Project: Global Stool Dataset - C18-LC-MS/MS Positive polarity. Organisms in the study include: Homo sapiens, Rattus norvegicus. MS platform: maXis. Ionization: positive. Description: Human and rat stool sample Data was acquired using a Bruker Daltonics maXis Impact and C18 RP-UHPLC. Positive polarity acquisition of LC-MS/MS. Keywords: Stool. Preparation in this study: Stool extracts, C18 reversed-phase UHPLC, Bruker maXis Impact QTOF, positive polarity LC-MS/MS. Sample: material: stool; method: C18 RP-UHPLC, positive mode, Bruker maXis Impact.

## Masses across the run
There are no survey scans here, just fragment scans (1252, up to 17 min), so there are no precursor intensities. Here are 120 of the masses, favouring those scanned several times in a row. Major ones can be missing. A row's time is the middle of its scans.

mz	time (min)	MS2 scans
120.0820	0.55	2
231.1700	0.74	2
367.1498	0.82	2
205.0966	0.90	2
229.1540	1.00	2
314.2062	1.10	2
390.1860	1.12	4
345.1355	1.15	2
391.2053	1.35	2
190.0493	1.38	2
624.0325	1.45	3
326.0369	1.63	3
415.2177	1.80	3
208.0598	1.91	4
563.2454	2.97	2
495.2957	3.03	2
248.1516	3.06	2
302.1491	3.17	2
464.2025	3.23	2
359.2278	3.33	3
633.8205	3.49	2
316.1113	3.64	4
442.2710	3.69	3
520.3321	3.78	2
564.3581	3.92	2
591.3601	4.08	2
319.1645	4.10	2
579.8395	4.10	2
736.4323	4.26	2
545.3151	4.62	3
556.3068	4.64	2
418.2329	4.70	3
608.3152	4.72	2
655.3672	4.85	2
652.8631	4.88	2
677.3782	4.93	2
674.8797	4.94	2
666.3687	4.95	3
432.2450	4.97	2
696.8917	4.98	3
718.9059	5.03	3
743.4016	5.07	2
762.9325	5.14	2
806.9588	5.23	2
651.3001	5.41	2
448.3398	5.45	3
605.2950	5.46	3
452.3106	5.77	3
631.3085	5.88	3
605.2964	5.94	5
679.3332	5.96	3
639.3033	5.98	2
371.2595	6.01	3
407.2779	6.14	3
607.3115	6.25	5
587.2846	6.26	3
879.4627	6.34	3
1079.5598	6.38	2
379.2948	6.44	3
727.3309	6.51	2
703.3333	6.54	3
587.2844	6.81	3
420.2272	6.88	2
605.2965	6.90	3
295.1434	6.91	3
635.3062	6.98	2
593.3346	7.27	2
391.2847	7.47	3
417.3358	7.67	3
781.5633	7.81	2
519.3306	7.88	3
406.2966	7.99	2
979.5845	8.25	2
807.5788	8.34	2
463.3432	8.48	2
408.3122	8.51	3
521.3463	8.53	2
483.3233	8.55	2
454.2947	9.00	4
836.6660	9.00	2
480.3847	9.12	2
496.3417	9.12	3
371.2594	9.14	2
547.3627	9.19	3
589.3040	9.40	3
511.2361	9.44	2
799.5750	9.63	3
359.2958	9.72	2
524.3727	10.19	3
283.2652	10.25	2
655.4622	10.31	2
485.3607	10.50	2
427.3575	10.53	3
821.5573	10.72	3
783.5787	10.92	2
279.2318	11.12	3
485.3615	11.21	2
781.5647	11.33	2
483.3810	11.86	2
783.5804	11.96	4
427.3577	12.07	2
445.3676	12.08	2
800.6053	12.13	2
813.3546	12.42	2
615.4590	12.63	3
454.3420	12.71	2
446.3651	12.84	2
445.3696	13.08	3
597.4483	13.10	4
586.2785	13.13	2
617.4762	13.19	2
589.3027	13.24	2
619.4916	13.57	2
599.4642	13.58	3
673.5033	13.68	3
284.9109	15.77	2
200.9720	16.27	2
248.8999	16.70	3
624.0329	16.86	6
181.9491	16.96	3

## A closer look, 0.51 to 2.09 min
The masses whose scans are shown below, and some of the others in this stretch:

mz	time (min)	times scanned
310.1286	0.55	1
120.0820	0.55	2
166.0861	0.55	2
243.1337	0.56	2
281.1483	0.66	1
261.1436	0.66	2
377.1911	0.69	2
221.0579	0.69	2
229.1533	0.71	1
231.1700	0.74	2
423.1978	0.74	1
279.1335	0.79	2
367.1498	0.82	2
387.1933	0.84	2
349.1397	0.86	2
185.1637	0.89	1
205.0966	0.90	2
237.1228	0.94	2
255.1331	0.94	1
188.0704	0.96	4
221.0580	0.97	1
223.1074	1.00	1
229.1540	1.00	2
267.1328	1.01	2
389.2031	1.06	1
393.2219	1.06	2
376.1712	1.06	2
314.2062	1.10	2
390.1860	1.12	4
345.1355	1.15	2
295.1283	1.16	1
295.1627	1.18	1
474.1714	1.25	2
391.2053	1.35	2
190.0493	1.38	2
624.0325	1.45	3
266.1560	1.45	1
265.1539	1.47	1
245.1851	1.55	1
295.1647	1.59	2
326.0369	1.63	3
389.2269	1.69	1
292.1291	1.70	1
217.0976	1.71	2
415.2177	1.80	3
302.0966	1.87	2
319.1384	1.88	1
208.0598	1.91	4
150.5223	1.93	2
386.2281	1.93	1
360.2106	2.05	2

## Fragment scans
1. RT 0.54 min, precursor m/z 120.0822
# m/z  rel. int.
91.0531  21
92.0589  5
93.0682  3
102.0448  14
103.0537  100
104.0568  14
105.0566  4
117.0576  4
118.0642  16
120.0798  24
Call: The ion is C8H10N+. May be an in-source fragment.
Peak formulas, by exact mass:
91.0531 C7H7+ (CH3N lost)
103.0537 C8H7+ (NH3 lost)
120.0798 precursor

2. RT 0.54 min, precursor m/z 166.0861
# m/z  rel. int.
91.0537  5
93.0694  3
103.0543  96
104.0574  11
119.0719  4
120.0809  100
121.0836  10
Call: C9H11NO2, seen as [M+H]+; assigned to Phenylalanine, NC(Cc1ccccc1)C(=O)O.
Peak formulas, by exact mass:
91.0537 C7H7+ benzyl/tropylium
103.0543 C8H7+ (CH5NO2 lost)
120.0809 C8H10N+ phenylalanine immonium
Structure candidates for C9H11NO2 [M+H]+, most likely first:
0.93 Phenylalanine, NC(Cc1ccccc1)C(=O)O
0.07 not listed

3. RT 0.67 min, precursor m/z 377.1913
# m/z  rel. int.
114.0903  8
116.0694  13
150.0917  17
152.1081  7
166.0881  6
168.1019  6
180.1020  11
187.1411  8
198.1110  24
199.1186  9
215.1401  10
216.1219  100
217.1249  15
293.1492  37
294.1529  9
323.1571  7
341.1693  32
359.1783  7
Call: C16H29N2O8+; most likely C16H28N2O8 as [M+H]+. No structure assigned.
Peak formulas, by exact mass:
114.0903 C6H12NO+
116.0694 C5H10NO2+
150.0917 C9H12NO+
152.1081 C9H14NO+
168.1019 C9H14NO2+
180.1020 C10H14NO2+
198.1110 C10H16NO3+
215.1401 C10H19N2O3+
216.1219 C10H18NO4+
293.1492 C15H21N2O4+
341.1693 C16H25N2O6+ (2 H2O lost)
359.1783 C16H27N2O7+ (H2O lost)
Structure candidates for C16H28N2O8 [M+H]+, most likely first:
0.14 CC(C)C(NCC(=O)C(O)C(O)C(O)CO)C(=O)N1CCCC1C(=O)O (in silico)
0.86 not listed

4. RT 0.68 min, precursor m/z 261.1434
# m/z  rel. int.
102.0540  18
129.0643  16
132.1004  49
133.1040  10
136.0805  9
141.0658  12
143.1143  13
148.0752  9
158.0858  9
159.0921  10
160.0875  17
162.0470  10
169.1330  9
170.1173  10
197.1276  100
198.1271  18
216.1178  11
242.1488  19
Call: C11H21N2O5+; most likely C11H20N2O5 as [M+H]+. No structure assigned. This scan alone may not settle the call.
Peak formulas, by exact mass:
102.0540 C4H8NO2+
129.0643 C5H9N2O2+
132.1004 C6H14NO2+
141.0658 C6H9N2O2+
148.0752 C9H10NO+
159.0921 C10H11N2+
169.1330 C9H17N2O+ (C2H4O4 lost)
170.1173 C9H16NO2+ (C2H5NO3 lost)
197.1276 C10H17N2O2+ (CH2O2 + H2O lost)

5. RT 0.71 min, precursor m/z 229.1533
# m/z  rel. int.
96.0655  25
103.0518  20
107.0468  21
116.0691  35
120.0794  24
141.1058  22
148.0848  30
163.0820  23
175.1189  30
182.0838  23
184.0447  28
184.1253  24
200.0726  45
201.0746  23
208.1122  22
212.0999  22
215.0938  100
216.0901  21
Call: Tentative composition C11H21N2O3+. This scan alone may not settle the call. Much of the strong signal is not assigned to this ion.

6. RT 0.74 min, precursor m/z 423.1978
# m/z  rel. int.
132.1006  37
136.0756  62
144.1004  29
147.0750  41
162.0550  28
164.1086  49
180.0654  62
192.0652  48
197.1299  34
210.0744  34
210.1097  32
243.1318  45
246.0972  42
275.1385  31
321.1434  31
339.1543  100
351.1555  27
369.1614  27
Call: Mass differences fit 3 H2O to 369.1614, C6H12O6 to 243.1318.

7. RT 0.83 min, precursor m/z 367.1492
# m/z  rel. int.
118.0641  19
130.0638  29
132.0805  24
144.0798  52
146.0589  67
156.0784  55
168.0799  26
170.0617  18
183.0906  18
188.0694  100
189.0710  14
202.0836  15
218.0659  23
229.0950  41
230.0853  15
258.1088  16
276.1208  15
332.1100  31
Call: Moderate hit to 1-beta-D-Glucopyranosyl-L-tryptophan, NC(Cc1cn(C2OC(CO)C(O)C(O)C2O)c2ccccc12)C(=O)O; C17H22N2O7 as [M+H]+. The formula is firmer than the structure.
Peak formulas, by exact mass:
118.0641 C8H8N+
130.0638 C9H8N+
132.0805 C9H10N+
144.0798 C10H10N+
146.0589 C9H8NO+
168.0799 C12H10N+
170.0617 C11H8NO+
183.0906 C12H11N2+
188.0694 C11H10NO2+
218.0659 C8H12NO6+
229.0950 C13H13N2O2+
276.1208 C15H18NO4+ (C2H5NO3 lost)
332.1100 C17H18NO6+ (H2O + NH3 lost)

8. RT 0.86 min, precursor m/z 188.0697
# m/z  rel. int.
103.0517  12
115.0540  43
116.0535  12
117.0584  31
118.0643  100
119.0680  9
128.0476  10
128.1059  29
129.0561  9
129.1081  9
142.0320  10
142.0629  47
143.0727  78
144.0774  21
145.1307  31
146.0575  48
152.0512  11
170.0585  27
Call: The ion is C11H10NO2+.
Peak formulas, by exact mass:
115.0540 C9H7+ (C2H3NO2 lost)
118.0643 C8H8N+ (C3H2O2 lost)
128.0476 C9H6N+ (C2H4O2 lost)
170.0585 C11H8NO+ (H2O lost)

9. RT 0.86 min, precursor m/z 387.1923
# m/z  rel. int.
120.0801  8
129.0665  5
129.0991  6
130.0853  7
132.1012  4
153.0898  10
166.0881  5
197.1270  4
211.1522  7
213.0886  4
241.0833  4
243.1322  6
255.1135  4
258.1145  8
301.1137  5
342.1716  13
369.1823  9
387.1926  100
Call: Mass differences fit H2O to 369.1823, CH3NO to 342.1716.

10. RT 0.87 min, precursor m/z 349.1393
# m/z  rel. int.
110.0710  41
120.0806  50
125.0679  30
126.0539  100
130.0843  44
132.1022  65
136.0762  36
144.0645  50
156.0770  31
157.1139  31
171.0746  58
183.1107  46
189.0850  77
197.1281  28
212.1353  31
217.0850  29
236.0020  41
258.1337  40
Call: Unassigned.

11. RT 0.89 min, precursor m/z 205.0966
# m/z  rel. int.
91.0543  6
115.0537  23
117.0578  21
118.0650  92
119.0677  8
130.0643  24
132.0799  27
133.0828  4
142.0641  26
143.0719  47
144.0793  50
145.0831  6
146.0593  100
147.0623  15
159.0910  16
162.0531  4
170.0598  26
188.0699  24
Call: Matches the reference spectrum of Tryptophan. Formula C11H12N2O2, ion [M+H]+, structure NC(Cc1c[nH]c2ccccc12)C(=O)O.
Peak formulas, by exact mass:
91.0543 C7H7+
115.0537 C9H7+ (C2H6N2O2 lost)
118.0650 C8H8N+ (C3H5NO2 lost)
130.0643 C9H8N+ indolylmethyl (quinolinium)
132.0799 C9H10N+ (C2H3NO2 lost)
142.0641 C10H8N+ (CH5NO2 lost)
144.0793 C10H10N+ (CH3NO2 lost)
146.0593 C9H8NO+ (C2H5NO lost)
159.0910 C10H11N2+ tryptophan immonium
170.0598 C11H8NO+ (H2O + NH3 lost)
188.0699 C11H10NO2+ (NH3 lost)

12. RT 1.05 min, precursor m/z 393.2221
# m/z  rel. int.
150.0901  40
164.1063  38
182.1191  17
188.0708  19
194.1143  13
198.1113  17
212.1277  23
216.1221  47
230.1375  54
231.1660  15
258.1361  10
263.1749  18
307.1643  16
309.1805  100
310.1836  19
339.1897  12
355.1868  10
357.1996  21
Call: C17H33N2O8+; most likely C17H32N2O8 as [M+H]+. No structure assigned.
Peak formulas, by exact mass:
150.0901 C9H12NO+
164.1063 C10H14NO+
182.1191 C10H16NO2+
188.0708 C11H10NO2+
198.1113 C10H16NO3+
212.1277 C11H18NO3+
216.1221 C10H18NO4+
230.1375 C11H20NO4+
263.1749 C15H23N2O2+
307.1643 C16H23N2O4+
309.1805 C16H25N2O4+
339.1897 C17H27N2O5+ (3 H2O lost)
357.1996 C17H29N2O6+ (2 H2O lost)

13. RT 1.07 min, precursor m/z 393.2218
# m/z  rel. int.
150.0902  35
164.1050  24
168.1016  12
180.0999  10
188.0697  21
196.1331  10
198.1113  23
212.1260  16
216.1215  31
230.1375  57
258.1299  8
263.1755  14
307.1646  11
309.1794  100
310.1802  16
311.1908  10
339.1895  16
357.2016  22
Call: C17H33N2O8+; most likely C17H32N2O8 as [M+H]+. No structure assigned. Likely class: Carboxylic acids and derivatives.
Peak formulas, by exact mass:
150.0902 C9H12NO+
164.1050 C10H14NO+
168.1016 C9H14NO2+
180.0999 C10H14NO2+
188.0697 C11H10NO2+
196.1331 C11H18NO2+
198.1113 C10H16NO3+
212.1260 C11H18NO3+
216.1215 C10H18NO4+
230.1375 C11H20NO4+
263.1755 C15H23N2O2+
307.1646 C16H23N2O4+
309.1794 C16H25N2O4+
339.1895 C17H27N2O5+ (3 H2O lost)
357.2016 C17H29N2O6+ (2 H2O lost)

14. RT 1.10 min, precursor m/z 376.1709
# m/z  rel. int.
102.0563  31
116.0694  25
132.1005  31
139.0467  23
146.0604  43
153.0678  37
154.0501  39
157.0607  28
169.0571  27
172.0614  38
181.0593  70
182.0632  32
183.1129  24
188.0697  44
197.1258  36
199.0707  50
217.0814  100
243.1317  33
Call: Fragments with one fitting formula: 116.0694 C5H10NO2+, 102.0563 C4H8NO2+.

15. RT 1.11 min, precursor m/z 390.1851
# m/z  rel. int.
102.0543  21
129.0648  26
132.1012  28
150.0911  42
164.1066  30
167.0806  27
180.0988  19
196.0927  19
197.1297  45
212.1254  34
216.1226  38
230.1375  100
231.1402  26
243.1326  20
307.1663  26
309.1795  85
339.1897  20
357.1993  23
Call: Fragments with one fitting formula: 102.0543 C4H8NO2+.

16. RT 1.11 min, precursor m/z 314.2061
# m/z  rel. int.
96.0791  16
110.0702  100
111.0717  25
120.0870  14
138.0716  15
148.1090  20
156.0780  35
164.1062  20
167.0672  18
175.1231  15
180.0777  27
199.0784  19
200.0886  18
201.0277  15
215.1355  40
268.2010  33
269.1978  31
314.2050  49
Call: Tentative composition C15H28N3O4+. This scan alone may not settle the call.

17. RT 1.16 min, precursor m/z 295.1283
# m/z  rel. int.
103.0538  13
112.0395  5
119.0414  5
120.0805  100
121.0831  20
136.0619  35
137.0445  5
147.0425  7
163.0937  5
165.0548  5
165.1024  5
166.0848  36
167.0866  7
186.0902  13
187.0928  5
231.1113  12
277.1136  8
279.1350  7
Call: C14H19N2O5+; most likely C14H18N2O5 as [M+H]+. No structure assigned. Likely class: Carboxylic acids and derivatives.
Peak formulas, by exact mass:
103.0538 C8H7+
112.0395 C5H6NO2+
120.0805 C8H10N+
136.0619 C4H10NO4+
137.0445 C4H9O5+
147.0425 C9H7O2+
165.0548 C9H9O3+
165.1024 C9H13N2O+
166.0848 C9H12NO2+
186.0902 C12H12NO+
231.1113 C13H15N2O2+ (CH2O2 + H2O lost)
Structure candidates for C14H18N2O5 [M+H]+, most likely first:
0.38 Glutamylphenylalanine, NC(CCC(=O)NC(Cc1ccccc1)C(=O)O)C(=O)O
0.05 CC(=O)NC(CO)C(=O)NC(Cc1ccccc1)C(=O)O
0.57 not listed

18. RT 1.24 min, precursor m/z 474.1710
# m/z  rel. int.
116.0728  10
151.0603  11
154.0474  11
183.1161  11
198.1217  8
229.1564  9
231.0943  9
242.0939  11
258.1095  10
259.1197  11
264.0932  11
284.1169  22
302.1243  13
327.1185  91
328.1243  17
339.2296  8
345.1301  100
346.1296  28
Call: C20H24N7O7+; most likely C20H23N7O7 as [M+H]+. No structure assigned. This scan alone may not settle the call.
Peak formulas, by exact mass:
183.1161 C14H15+
231.0943 C4H15N4O7+
264.0932 C7H14N5O6+
345.1301 C15H17N6O4+
Structure candidates for C20H23N7O7 [M+H]+, most likely first:
0.28 Folinic acid, Nc1nc(=O)c2c([nH]1)NCC(CNc1ccc(C(=O)NC(CCC(=O)O)C(=O)O)cc1)N2C=O
0.17 10-Formyltetrahydrofolate, Nc1nc2c(c(=O)[nH]1)NC(CN(C=O)c1ccc(C(=O)NC(CCC(=O)O)C(=O)O)cc1)CN2
0.05 CN1C(=O)c2nc(N)nc(=O)n2CC1CNc1ccc(C(=O)NC(CCC(=O)O)C(=O)O)cc1
0.50 not listed

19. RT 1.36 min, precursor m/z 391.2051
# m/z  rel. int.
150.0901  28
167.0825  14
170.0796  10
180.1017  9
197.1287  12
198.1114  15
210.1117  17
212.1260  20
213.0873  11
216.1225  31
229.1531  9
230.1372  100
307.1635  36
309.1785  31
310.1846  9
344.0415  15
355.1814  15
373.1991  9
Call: C17H31N2O8+; most likely C17H30N2O8 as [M+H]+. No structure assigned.
Peak formulas, by exact mass:
150.0901 C9H12NO+
167.0825 C8H11N2O2+
170.0796 C8H12NO3+
180.1017 C10H14NO2+
197.1287 C10H17N2O2+
198.1114 C10H16NO3+
210.1117 C11H16NO3+
212.1260 C11H18NO3+
213.0873 C9H13N2O4+
216.1225 C10H18NO4+
229.1531 C11H21N2O3+
230.1372 C11H20NO4+
307.1635 C16H23N2O4+
309.1785 C16H25N2O4+
373.1991 C17H29N2O7+ (H2O lost)
Structure candidates for C17H30N2O8 [M+H]+, most likely first:
0.12 CC(C)CC(NCC(=O)C(O)C(O)C(O)CO)C(=O)N1CCCC1C(=O)O (in silico)
0.04 CCC(C)C(NCC(=O)C(O)C(O)C(O)CO)C(=O)N1CCCC1C(=O)O (in silico)
0.84 not listed

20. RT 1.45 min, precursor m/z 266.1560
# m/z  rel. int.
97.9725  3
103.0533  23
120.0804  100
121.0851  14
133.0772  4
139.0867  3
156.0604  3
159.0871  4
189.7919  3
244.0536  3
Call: Candidate ion formulas, none certain: C18H20NO+, score 0.74. Top candidate: [M+H]+ of C18H19NO. If C18H20NO+: assigned ions: 120.0804 C8H10N+, 103.0533 C8H7+.

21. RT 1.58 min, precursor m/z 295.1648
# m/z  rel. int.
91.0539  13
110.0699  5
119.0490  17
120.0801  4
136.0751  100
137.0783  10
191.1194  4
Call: H-Tyr-Leu-OH, CC(C)CC(NC(=O)C(N)Cc1ccc(O)cc1)C(=O)O or a close isomer (C15H22N2O4, [M+H]+).
Peak formulas, by exact mass:
91.0539 C7H7+
119.0490 C8H7O+
120.0801 C8H10N+
136.0751 C8H10NO+
Structure candidates for C15H22N2O4 [M+H]+, most likely first:
0.39 H-Tyr-Leu-OH, CC(C)CC(NC(=O)C(N)Cc1ccc(O)cc1)C(=O)O
0.09 H-Tyr-Ile-OH, CCC(C)C(NC(=O)C(N)Cc1ccc(O)cc1)C(=O)O
0.52 not listed

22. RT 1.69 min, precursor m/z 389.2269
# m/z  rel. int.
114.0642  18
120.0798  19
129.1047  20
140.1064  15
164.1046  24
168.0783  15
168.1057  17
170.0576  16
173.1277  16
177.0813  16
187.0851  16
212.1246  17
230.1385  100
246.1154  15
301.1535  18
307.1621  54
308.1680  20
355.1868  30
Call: Fragments with one fitting formula: 114.0642 C4H8N3O+.

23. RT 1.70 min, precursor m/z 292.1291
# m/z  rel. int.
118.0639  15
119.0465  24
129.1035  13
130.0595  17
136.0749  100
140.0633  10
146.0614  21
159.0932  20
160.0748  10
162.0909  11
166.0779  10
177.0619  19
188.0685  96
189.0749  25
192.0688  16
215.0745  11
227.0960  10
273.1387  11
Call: Tentative composition C14H18N3O4+. This scan alone may not settle the call.
Peak formulas, by exact mass:
118.0639 C8H8N+
119.0465 C3H7N2O3+
129.1035 C6H13N2O+
130.0595 C4H8N3O2+
136.0749 C8H10NO+
146.0614 C9H8NO+
159.0932 C10H11N2+
160.0748 C10H10NO+
162.0909 C10H12NO+
188.0685 C11H10NO2+
Structure candidates for C14H17N3O4 [M+H]+, most likely first:
0.16 NC(CO)C(=O)NC(Cc1c[nH]c2ccccc12)C(=O)O
0.84 not listed

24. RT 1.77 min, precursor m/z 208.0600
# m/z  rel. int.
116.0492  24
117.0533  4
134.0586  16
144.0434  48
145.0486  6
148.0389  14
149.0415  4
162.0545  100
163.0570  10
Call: C10H10NO4+; most likely C10H9NO4 as [M+H]+. No structure assigned.
Peak formulas, by exact mass:
116.0492 C8H6N+ (C2H4O4 lost)
134.0586 C8H8NO+ (C2H2O3 lost)
144.0434 C9H6NO+ (CH2O2 + H2O lost)
148.0389 C8H6NO2+ (C2H4O2 lost)
162.0545 C9H8NO2+ (CH2O2 lost)
Structure candidates for C10H9NO4 [M+H]+, most likely first:
0.14 2-(7-hydroxy-2-oxo-1,3-dihydroindol-3-yl)acetic acid, O=C(O)CC1C(=O)Nc2c(O)cccc21
0.05 2-(6-hydroxy-2-oxo-1,3-dihydroindol-3-yl)acetic acid, O=C(O)CC1C(=O)Nc2cc(O)ccc21
0.03 2-(5-hydroxy-2-oxo-1,3-dihydroindol-3-yl)acetic acid, O=C(O)CC1C(=O)Nc2ccc(O)cc21 (in silico)
0.78 not listed

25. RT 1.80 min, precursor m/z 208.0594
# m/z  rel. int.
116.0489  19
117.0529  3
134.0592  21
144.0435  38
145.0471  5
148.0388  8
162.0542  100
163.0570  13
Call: Level 3: related to the [M+H]+ ion of 2-oxo-1,2,3,4-tetrahydroquinoline-4-carboxylic acid, O=C1CC(C(=O)O)c2ccccc2N1, with +O (+15.9949 Da). (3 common, 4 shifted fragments) That gives C10H9NO4 ([M+H]+). Likely change: an extra oxygen (hydroxylated or oxidized form). The formula is firmer than the structure.
Peak formulas, by exact mass:
134.0592 C8H8NO+ (C2H2O3 lost)
144.0435 C9H6NO+ (CH2O2 + H2O lost)
148.0388 C8H6NO2+ (C2H4O2 lost)
162.0542 C9H8NO2+ (CH2O2 lost)

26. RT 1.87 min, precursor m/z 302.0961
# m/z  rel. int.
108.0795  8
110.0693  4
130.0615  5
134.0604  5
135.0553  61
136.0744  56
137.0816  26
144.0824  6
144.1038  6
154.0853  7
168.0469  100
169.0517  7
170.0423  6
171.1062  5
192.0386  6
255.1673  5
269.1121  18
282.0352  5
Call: Tentatively Cc1c[nH]c(CSc2nc3ccc(O)cc3[nH]2)c(C)c1=O (C15H15N3O2S, [M+H]+).
Peak formulas, by exact mass:
108.0795 C7H10N+
110.0693 C5H8N3+
130.0615 C4H8N3O2+
134.0604 C8H8NO+
135.0553 C7H7N2O+
136.0744 C8H10NO+
154.0853 C8H12NO2+
168.0469 C8H10NOS+
Structure candidates for C15H15N3O2S [M+H]+, most likely first:
0.54 Cc1c[nH]c(CSc2nc3ccc(O)cc3[nH]2)c(C)c1=O
0.04 COc1ccnc(CSc2nc3c(O)cccc3[nH]2)c1C (in silico)
0.42 not listed

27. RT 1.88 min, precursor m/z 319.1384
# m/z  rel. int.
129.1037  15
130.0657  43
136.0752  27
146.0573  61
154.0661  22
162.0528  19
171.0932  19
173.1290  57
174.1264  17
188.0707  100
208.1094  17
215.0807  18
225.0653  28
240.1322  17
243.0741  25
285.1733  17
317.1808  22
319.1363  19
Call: Fragments with one fitting formula: 129.1037 C6H13N2O+.

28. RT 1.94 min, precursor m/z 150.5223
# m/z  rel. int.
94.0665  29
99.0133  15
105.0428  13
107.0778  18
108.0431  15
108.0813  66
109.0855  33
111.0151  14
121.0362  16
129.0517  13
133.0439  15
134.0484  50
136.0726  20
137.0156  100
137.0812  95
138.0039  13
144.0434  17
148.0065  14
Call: Unassigned.

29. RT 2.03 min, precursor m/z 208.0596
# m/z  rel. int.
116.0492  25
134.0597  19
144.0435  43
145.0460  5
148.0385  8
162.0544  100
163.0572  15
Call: C10H10NO4+; most likely C10H9NO4 as [M+H]+. No structure assigned. Likely class: Indoles and derivatives.
Peak formulas, by exact mass:
116.0492 C8H6N+ (C2H4O4 lost)
134.0597 C8H8NO+ (C2H2O3 lost)
144.0435 C9H6NO+ (CH2O2 + H2O lost)
148.0385 C8H6NO2+ (C2H4O2 lost)
162.0544 C9H8NO2+ (CH2O2 lost)
Structure candidates for C10H9NO4 [M+H]+, most likely first:
0.14 2-(7-hydroxy-2-oxo-1,3-dihydroindol-3-yl)acetic acid, O=C(O)CC1C(=O)Nc2c(O)cccc21
0.05 2-(6-hydroxy-2-oxo-1,3-dihydroindol-3-yl)acetic acid, O=C(O)CC1C(=O)Nc2cc(O)ccc21
0.03 2-(5-hydroxy-2-oxo-1,3-dihydroindol-3-yl)acetic acid, O=C(O)CC1C(=O)Nc2ccc(O)cc21 (in silico)
0.78 not listed

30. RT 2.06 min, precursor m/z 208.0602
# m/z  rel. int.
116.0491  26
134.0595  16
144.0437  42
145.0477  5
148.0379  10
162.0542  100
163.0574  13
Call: C10H10NO4+; most likely C10H9NO4 as [M+H]+. No structure assigned.
Peak formulas, by exact mass:
116.0491 C8H6N+ (C2H4O4 lost)
134.0595 C8H8NO+ (C2H2O3 lost)
144.0437 C9H6NO+ (CH2O2 + H2O lost)
148.0379 C8H6NO2+ (C2H4O2 lost)
162.0542 C9H8NO2+ (CH2O2 lost)
Structure candidates for C10H9NO4 [M+H]+, most likely first:
0.14 2-(7-hydroxy-2-oxo-1,3-dihydroindol-3-yl)acetic acid, O=C(O)CC1C(=O)Nc2c(O)cccc21
0.05 2-(6-hydroxy-2-oxo-1,3-dihydroindol-3-yl)acetic acid, O=C(O)CC1C(=O)Nc2cc(O)ccc21
0.03 2-(5-hydroxy-2-oxo-1,3-dihydroindol-3-yl)acetic acid, O=C(O)CC1C(=O)Nc2ccc(O)cc21 (in silico)
0.78 not listed

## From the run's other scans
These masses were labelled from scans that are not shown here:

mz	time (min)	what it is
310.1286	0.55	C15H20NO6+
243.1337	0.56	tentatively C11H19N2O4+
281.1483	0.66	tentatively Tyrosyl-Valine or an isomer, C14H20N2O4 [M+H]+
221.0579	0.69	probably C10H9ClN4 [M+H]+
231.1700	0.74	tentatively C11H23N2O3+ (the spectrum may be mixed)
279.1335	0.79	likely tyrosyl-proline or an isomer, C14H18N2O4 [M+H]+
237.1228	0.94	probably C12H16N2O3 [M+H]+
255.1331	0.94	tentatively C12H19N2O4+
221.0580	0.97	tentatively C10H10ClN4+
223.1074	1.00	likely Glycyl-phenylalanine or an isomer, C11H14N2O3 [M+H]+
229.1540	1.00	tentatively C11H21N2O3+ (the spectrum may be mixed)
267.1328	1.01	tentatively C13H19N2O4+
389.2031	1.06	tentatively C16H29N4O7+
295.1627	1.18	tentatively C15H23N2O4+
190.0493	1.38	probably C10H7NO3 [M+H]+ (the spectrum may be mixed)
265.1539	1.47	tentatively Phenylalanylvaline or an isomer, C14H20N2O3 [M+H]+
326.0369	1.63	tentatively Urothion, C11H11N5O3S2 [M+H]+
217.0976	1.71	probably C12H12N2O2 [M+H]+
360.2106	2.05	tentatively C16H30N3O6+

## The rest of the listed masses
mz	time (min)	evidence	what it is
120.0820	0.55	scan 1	C8H10N+
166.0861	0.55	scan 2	Phenylalanine, C9H11NO2 [M+H]+
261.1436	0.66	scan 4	probably C11H20N2O5 [M+H]+
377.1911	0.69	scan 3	probably C16H28N2O8 [M+H]+
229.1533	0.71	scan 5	tentatively C11H21N2O3+ (the spectrum may be mixed)
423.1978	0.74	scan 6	not assigned
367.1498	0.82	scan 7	tentatively 1-beta-D-Glucopyranosyl-L-tryptophan or an isomer, C17H22N2O7 [M+H]+
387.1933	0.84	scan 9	not assigned
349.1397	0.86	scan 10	not assigned
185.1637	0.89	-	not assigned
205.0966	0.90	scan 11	putatively Tryptophan, C11H12N2O2 [M+H]+
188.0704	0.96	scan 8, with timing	probably [M+H-NH3]+ of the molecule that gives 205.0966 (putatively Tryptophan)
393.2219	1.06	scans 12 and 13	probably C17H32N2O8 [M+H]+
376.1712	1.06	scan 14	not assigned
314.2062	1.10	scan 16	tentatively C15H28N3O4+
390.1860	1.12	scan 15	not assigned
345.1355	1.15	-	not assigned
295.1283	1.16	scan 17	probably C14H18N2O5 [M+H]+
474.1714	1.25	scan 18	probably C20H23N7O7 [M+H]+
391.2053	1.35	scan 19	probably C17H30N2O8 [M+H]+
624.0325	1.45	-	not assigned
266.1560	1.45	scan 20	not assigned
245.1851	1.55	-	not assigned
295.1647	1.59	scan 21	H-Tyr-Leu-OH or an isomer, C15H22N2O4 [M+H]+
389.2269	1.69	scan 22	not assigned
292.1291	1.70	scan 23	tentatively C14H18N3O4+
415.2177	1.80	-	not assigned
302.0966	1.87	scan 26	tentatively Cc1c[nH]c(CSc2nc3ccc(O)cc3[nH]2)c(C)c1=O, C15H15N3O2S [M+H]+
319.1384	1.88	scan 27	not assigned
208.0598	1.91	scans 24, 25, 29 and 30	probably C10H9NO4 [M+H]+
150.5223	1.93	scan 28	not assigned
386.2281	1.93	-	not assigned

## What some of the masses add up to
- At 0.90 min, 2 masses probably come from one molecule, putatively Tryptophan (C11H12N2O2): 205.0966 [M+H]+ and 188.0704 [M+H-NH3]+.